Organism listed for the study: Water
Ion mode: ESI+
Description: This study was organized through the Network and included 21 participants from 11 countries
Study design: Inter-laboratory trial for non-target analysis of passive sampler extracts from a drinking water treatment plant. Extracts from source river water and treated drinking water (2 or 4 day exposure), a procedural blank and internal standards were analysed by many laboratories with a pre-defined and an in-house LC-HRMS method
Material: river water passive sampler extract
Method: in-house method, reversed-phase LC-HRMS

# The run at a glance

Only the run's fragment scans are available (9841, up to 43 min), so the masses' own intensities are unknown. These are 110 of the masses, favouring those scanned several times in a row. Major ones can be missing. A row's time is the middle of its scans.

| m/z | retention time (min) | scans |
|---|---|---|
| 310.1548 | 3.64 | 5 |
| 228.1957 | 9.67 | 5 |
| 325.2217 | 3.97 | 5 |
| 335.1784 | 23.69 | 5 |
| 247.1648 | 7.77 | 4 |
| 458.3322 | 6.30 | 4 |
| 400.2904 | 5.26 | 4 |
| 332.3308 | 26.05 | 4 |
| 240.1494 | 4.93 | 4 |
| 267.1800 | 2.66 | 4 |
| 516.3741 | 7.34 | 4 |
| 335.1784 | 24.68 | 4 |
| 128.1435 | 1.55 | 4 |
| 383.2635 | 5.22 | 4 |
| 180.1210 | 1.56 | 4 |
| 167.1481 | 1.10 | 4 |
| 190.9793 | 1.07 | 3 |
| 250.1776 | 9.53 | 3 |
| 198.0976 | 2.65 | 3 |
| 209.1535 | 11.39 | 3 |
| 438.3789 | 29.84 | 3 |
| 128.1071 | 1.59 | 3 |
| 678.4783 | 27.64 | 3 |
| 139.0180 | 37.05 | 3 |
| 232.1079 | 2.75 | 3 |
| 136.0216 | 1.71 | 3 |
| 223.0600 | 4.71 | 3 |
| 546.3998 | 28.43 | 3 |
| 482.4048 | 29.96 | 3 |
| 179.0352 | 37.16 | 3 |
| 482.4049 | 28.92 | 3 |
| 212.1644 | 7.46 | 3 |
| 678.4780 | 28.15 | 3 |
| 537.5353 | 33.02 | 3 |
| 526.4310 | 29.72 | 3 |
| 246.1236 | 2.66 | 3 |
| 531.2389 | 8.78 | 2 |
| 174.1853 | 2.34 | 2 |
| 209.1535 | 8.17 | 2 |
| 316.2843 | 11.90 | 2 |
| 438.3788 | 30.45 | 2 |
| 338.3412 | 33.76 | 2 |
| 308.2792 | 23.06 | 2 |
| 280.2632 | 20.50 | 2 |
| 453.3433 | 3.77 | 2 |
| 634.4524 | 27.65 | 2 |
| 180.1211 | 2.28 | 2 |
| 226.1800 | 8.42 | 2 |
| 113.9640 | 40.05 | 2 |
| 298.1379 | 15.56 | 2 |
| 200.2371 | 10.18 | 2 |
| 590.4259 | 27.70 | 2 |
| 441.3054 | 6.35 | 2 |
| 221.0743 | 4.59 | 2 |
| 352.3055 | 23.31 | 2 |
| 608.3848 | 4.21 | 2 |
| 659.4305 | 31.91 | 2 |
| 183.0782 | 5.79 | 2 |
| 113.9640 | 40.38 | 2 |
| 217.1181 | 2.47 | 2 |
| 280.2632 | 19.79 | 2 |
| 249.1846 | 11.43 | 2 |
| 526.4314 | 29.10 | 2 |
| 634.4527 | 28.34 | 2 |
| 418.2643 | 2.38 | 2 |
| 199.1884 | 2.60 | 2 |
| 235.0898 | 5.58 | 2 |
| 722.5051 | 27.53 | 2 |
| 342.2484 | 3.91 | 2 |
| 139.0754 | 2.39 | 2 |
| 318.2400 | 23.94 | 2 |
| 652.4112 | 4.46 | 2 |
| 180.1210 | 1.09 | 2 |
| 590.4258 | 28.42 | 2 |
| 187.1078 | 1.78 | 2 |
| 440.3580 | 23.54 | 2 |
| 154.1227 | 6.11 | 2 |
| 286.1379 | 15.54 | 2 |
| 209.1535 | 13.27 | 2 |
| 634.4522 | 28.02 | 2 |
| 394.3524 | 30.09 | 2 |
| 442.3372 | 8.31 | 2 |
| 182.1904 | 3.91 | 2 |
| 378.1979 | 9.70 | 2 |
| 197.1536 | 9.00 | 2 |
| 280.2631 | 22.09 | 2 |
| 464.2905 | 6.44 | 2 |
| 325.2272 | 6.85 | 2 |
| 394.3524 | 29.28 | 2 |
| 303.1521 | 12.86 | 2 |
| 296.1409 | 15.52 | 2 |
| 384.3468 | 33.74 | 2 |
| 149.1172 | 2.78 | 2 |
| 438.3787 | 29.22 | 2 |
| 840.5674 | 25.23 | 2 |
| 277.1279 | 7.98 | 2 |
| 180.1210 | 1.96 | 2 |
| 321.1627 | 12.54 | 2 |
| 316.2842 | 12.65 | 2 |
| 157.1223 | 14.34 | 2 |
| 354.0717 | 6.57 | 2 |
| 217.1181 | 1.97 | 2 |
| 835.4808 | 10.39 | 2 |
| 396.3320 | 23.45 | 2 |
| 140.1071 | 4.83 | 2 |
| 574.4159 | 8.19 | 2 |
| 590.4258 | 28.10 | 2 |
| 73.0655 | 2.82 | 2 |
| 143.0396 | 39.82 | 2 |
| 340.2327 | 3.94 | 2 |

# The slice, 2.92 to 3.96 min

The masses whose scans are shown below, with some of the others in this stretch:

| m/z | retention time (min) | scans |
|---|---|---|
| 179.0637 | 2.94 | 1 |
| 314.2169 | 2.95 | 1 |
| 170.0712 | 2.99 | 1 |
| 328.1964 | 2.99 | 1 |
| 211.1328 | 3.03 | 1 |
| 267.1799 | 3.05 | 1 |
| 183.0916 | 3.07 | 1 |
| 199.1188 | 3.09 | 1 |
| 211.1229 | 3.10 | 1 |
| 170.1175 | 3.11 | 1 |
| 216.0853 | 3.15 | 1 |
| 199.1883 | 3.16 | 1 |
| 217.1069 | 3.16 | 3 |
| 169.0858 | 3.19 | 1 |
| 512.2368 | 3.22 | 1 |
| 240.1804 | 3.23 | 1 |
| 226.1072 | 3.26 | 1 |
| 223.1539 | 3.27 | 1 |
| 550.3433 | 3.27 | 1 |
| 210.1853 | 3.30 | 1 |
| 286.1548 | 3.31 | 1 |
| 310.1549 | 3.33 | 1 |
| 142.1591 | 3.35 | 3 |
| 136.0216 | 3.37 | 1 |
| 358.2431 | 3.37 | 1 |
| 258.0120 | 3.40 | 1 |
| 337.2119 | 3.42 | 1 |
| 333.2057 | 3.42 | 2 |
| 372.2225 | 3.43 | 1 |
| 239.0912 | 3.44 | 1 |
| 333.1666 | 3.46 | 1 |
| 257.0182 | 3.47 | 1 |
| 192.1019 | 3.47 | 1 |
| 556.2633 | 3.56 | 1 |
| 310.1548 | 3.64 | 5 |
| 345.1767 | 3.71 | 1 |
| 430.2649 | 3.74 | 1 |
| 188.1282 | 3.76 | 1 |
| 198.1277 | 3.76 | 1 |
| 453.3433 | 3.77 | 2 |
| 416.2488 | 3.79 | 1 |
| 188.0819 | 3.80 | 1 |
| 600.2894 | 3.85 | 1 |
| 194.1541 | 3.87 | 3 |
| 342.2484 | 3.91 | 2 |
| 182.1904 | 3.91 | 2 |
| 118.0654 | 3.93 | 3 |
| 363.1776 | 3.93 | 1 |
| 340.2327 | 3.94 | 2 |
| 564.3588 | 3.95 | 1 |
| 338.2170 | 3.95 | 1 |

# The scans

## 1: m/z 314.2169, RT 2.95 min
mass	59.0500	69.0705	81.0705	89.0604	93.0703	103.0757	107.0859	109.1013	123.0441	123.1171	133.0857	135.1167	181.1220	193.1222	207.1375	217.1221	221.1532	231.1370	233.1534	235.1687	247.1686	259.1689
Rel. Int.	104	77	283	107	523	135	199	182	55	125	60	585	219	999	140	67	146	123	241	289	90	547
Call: Ion formula probably C13H32NO7+. Much of the strong signal is not assigned to this ion.

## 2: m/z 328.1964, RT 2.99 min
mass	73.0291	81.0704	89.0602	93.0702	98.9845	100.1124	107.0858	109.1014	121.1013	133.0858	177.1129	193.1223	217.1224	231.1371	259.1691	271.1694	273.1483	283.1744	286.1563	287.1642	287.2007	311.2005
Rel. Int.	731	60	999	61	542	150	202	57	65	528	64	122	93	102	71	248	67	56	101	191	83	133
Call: [M+NH4]+ of C13H26O8; best candidate, uncertain: O=COCCOCCOCCOCCOCCOCCO. Estimated probability 0.66.
Chance of each structure for C13H26O8 [M+NH4]+:
O=COCCOCCOCCOCCOCCOCCO (0.66)
other (0.34)
Peak assignments:
73.0291: C3H5O2+
81.0704: C6H9+
89.0602: C4H9O2+
93.0702: C7H9+
107.0858: C8H11+
109.1014: C8H13+
121.1013: C9H13+
133.0858: C6H13O3+
177.1129: C8H17O4+
193.1223: C12H17O2+
283.1744: C12H27O7+ (CH3NO lost)

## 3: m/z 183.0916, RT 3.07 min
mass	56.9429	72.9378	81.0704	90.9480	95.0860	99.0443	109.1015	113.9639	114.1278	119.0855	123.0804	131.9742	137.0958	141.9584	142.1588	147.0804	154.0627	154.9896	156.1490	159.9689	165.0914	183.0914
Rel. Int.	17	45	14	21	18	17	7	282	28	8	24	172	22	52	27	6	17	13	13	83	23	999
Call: Ion formula probably C12H11N2+. The call may need more than this one scan.

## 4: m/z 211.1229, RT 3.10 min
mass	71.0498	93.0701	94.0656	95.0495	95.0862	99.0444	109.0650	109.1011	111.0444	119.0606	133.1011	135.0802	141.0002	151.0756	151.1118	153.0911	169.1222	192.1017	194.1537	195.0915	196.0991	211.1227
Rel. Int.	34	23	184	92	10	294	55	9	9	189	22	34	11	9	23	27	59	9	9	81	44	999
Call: Ion formula probably C14H15N2+. The call may need more than this one scan.

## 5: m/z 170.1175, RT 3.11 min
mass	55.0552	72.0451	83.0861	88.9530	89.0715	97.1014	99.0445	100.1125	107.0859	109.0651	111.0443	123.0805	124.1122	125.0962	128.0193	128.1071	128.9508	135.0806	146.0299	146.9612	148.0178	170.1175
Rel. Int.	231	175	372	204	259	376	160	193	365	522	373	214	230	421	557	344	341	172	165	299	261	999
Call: Ion formula C9H16NO2+; adduct and structure open. Estimated probability 0.99.
Peak assignments:
55.0552: C4H7+
72.0451: C3H6NO+ (C6H10O lost)
83.0861: C6H11+ (C3H5NO2 lost)
97.1014: C7H13+ (C2H3NO2 lost)
99.0445: C5H7O2+ (C4H9N lost)
100.1125: C6H14N+ (C3H2O2 lost)
107.0859: C8H11+ (CH5NO2 lost)
109.0651: C7H9O+ (C2H7NO lost)
111.0443: C6H7O2+ (C3H9N lost)
123.0805: C8H11O+ (CH5NO lost)
124.1122: C8H14N+ (CH2O2 lost)
125.0962: C8H13O+ (CH3NO lost)
128.1071: C7H14NO+ (C2H2O lost)
135.0806: C9H11O+ (H2O + NH3 lost)
170.1175: C9H16NO2+ precursor

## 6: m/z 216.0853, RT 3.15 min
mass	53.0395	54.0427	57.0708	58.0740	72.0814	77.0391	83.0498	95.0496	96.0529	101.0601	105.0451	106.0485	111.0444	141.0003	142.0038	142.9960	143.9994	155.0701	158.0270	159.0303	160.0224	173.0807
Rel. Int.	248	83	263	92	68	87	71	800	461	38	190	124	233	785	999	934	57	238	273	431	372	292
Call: Precursor loses HNCO to 173.0807, C4H8 to 160.0224. Small ions: 173.0807 C8H13O4+, 155.0701 C8H11O3+, 111.0444 C6H7O2+, 105.0451 C6H5N2+, 95.0496 C6H7O+.

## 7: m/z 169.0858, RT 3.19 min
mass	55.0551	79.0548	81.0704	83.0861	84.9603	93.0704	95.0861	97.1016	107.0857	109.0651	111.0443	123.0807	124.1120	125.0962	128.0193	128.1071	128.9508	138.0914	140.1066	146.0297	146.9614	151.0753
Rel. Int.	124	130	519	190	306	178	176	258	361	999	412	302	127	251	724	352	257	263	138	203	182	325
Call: Likely formula C9H12O3 ([M+H]+, ion C9H13O3+). Estimated probability 0.78.
Peak assignments:
55.0551: C4H7+
79.0548: C6H7+ (C3H6O3 lost)
81.0704: C6H9+ (C3H4O3 lost)
83.0861: C6H11+ (C3H2O3 lost)
93.0704: C7H9+ (C2H4O3 lost)
95.0861: C7H11+ (C2H2O3 lost)
97.1016: C7H13+ (C2O3 lost)
107.0857: C8H11+ (CH2O3 lost)
109.0651: C7H9O+ (C2H4O2 lost)
111.0443: C6H7O2+ (C3H6O lost)
123.0807: C8H11O+ (CH2O2 lost)
125.0962: C8H13O+ (CO2 lost)
151.0753: C9H11O2+ (H2O lost)

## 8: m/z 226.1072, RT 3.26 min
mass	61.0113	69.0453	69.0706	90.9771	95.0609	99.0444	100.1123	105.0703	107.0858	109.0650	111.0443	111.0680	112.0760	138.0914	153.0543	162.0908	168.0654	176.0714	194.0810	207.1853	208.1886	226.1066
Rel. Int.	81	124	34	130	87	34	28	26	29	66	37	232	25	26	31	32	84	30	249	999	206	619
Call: Ion formula probably C11H16NO4+. The call may need more than this one scan.

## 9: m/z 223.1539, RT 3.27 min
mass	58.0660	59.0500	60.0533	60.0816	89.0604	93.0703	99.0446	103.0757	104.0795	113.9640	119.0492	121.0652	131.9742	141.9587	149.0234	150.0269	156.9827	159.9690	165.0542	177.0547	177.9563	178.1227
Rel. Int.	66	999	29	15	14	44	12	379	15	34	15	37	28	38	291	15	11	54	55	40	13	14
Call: [M+H]+ of C10H22O5; a weak lead is Tetraglyme, COCCOCCOCCOCCOC or something close to it. Estimated probability 0.60. Likely class: Organooxygen compounds. A better scan would help confirm this.
Chance of each structure for C10H22O5 [M+H]+:
Tetraglyme, COCCOCCOCCOCCOC (0.31)
other (0.69)
Peak assignments:
59.0500: C3H7O+
93.0703: C7H9+
103.0757: C5H11O2+

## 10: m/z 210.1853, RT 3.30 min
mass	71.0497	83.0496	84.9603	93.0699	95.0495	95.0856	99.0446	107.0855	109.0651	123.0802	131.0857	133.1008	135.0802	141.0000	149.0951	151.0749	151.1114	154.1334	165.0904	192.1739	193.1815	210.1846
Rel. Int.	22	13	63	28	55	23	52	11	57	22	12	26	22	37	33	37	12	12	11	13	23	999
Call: Ion formula probably C13H24NO+.

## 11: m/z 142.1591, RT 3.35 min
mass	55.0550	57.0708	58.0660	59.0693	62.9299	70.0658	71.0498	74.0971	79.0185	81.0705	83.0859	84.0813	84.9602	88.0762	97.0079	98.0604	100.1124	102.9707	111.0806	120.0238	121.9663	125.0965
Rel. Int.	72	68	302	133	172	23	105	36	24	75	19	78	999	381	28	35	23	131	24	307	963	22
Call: Ion formula probably C9H20N+. The call may need more than this one scan. Much of the strong signal is not assigned to this ion.

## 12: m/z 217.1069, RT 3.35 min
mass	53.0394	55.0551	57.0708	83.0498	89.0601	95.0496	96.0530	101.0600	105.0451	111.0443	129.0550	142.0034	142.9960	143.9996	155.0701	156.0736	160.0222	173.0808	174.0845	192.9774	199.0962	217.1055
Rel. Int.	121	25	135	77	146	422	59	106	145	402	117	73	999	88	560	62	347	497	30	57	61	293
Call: Ion formula probably C10H17O5+. Estimated probability 0.52.
Peak assignments:
53.0394: C4H5+
57.0708: C4H9+
83.0498: C5H7O+
89.0601: C4H9O2+
95.0496: C6H7O+
101.0600: C5H9O2+
111.0443: C6H7O2+
129.0550: C6H9O3+ (C4H8O2 lost)
155.0701: C8H11O3+ (C2H6O2 lost)
173.0808: C8H13O4+ (C2H4O lost)
199.0962: C10H15O4+ (H2O lost)
217.1055: C10H17O5+ precursor

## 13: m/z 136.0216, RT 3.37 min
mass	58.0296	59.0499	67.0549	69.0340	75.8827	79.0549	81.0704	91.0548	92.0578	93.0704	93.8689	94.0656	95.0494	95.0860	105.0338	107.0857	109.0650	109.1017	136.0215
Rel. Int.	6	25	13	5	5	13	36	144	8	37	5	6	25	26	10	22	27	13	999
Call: Ion formula probably C7H6NS+.

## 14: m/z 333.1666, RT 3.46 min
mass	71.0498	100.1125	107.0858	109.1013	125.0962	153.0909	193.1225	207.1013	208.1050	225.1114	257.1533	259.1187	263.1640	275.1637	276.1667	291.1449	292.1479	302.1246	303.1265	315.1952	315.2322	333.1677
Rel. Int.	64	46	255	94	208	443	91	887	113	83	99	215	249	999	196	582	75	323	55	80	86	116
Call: Precursor loses CH5N to 302.1246. Small ions: 125.0962 C8H13O+, 109.1013 C8H13+, 107.0858 C8H11+.

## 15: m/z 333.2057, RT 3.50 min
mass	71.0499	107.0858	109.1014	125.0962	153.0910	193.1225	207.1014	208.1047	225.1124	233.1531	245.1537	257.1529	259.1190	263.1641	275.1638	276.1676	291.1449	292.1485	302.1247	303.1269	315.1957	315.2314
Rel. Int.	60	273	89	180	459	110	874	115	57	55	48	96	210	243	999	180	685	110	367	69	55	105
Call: [M+H]+ of C20H28O4; a weak lead is Cannabichromanon, CCCCCc1cc(O)c2c(c1)OC(C)(C)C(CCC(C)=O)C2=O or something close to it. Estimated probability 0.52. Likely class: Benzopyrans.
Chance of each structure for C20H28O4 [M+H]+:
Cannabichromanon, CCCCCc1cc(O)c2c(c1)OC(C)(C)C(CCC(C)=O)C2=O (0.45)
other (0.55)
Peak assignments:
71.0499: C4H7O+
107.0858: C8H11+
109.1014: C8H13+
125.0962: C8H13O+
153.0910: C9H13O2+
193.1225: C12H17O2+
207.1014: C12H15O3+
225.1124: C12H17O4+
233.1531: C15H21O2+
245.1537: C16H21O2+ (C4H8O2 lost)
257.1529: C17H21O2+ (C3H8O2 lost)
263.1641: C16H23O3+ (C4H6O lost)
275.1638: C17H23O3+ (C3H6O lost)
315.1957: C20H27O3+ (H2O lost)

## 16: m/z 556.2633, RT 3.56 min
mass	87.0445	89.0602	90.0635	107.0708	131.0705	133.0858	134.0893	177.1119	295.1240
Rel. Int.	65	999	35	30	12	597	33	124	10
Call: [M+NH4]+ of C20H42O14S; best candidate, uncertain: O=S(=O)(O)OCCOCCOCCOCCOCCOCCOCCOCCOCCOCCO. Estimated probability 0.62.
Chance of each structure for C20H42O14S [M+NH4]+:
O=S(=O)(O)OCCOCCOCCOCCOCCOCCOCCOCCOCCOCCO (0.62)
other (0.38)
Peak assignments:
87.0445: C4H7O2+
89.0602: C4H9O2+
133.0858: C6H13O3+
177.1119: C8H17O4+

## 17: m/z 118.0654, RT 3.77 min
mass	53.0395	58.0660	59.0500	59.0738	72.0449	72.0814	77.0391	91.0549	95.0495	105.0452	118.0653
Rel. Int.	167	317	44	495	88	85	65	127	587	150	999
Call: Ion formula C8H8N+; adduct and structure open.

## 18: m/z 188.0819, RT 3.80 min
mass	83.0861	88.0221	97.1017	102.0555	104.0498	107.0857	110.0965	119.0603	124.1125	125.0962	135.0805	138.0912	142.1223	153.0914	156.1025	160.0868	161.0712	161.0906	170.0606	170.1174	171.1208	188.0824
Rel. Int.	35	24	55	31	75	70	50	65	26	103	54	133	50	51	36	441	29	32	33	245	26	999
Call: Likely formula C10H9N3O ([M+H]+, ion C10H10N3O+).

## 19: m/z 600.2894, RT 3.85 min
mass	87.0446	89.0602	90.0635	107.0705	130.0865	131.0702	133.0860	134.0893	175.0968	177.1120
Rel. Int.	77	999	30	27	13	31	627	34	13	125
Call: Small ions: 133.0860 C6H13O3+, 89.0602 C4H9O2+. Possible markers: 133.0860 (polyethylene glycol unit), 89.0602 (polyethylene glycol unit).

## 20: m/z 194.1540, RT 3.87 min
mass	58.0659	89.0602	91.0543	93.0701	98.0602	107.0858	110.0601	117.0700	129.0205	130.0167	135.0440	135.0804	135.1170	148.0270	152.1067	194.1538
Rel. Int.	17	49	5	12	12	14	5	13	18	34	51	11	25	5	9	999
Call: Ion formula probably C12H20NO+. The call may need more than this one scan.

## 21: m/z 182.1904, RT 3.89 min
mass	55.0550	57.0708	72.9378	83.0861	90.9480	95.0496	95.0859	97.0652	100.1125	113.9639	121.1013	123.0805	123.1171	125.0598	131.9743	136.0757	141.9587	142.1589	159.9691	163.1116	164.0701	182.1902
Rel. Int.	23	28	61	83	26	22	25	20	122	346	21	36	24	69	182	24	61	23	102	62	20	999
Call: Ion formula probably C12H24N+.

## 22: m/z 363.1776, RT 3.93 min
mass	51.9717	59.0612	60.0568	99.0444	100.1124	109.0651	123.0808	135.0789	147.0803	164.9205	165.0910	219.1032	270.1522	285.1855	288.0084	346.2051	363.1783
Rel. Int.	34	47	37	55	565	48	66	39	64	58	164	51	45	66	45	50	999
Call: Ion formula C15H32KO7+; adduct and structure open. Another ion of the same compound would help confirm this.

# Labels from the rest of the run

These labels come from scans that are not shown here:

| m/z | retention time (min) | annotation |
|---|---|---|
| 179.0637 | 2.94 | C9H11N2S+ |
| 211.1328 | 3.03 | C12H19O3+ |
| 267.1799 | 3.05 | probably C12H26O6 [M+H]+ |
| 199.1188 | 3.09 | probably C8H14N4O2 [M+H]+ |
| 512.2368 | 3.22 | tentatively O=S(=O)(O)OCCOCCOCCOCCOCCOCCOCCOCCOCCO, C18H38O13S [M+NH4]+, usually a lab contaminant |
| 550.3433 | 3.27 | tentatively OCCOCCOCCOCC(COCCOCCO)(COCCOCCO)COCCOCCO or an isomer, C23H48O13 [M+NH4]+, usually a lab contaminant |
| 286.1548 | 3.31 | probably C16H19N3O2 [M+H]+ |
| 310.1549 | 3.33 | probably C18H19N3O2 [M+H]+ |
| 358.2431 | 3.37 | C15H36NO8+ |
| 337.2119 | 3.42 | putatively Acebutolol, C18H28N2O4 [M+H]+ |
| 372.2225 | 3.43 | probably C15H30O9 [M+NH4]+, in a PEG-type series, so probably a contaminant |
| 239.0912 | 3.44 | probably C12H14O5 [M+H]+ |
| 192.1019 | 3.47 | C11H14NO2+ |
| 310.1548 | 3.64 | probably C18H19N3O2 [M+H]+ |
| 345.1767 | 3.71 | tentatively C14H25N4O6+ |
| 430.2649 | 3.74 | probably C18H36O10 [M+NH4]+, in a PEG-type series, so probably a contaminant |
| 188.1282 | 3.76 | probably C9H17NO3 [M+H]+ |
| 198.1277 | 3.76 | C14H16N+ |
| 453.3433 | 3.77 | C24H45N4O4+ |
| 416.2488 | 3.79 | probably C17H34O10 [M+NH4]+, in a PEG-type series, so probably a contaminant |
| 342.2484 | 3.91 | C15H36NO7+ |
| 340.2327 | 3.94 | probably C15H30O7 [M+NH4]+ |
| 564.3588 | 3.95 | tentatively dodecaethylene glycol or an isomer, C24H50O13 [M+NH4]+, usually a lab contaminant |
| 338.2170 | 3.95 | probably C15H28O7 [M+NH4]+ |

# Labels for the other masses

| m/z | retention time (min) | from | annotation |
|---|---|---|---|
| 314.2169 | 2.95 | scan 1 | tentatively C13H32NO7+ (the spectrum may be mixed) |
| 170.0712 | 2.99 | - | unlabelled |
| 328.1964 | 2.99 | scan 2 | tentatively O=COCCOCCOCCOCCOCCOCCO, C13H26O8 [M+NH4]+, usually a lab contaminant |
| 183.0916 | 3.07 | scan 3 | tentatively C12H11N2+ |
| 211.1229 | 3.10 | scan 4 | tentatively C14H15N2+ |
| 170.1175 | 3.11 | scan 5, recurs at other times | C9H16NO2+ (perhaps background, or a peak's tail) |
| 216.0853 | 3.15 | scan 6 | unlabelled |
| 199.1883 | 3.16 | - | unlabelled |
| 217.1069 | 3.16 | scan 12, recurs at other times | tentatively C10H17O5+ (perhaps background, or a peak's tail) |
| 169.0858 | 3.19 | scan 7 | probably C9H12O3 [M+H]+ |
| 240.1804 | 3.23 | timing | probably [M+NH4]+ of the molecule that gives 223.1539 (tentatively Tetraglyme or an isomer), usually a lab contaminant |
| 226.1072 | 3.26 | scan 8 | tentatively C11H16NO4+ |
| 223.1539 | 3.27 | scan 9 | tentatively Tetraglyme or an isomer, C10H22O5 [M+H]+, usually a lab contaminant |
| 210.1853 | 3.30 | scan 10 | tentatively C13H24NO+ |
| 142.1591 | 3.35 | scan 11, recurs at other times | tentatively C9H20N+ (the spectrum may be mixed) (perhaps background, or a peak's tail) |
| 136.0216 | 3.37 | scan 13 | tentatively C7H6NS+ |
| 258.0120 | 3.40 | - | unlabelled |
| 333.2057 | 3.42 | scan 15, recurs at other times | tentatively Cannabichromanon or an isomer, C20H28O4 [M+H]+ (perhaps background, or a peak's tail) |
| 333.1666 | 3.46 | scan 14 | unlabelled |
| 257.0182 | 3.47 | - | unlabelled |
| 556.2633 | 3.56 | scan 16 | tentatively O=S(=O)(O)OCCOCCOCCOCCOCCOCCOCCOCCOCCOCCO, C20H42O14S [M+NH4]+, usually a lab contaminant |
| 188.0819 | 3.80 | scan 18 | probably C10H9N3O [M+H]+ |
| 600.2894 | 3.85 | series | likely an ethoxylated polymer, one of a series with steps of C2H4O |
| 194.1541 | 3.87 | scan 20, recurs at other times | tentatively C12H20NO+ (perhaps background, or a peak's tail) |
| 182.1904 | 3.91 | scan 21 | tentatively C12H24N+ |
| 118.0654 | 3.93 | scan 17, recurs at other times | probably C8H8N+ (perhaps background, or a peak's tail) |
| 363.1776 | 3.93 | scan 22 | probably C15H32KO7+ |

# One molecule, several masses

- At 3.27 min, 2 masses probably come from one molecule, tentatively Tetraglyme or an isomer (C10H22O5), usually a lab contaminant: 223.1539 [M+H]+ and 240.1804 [M+NH4]+.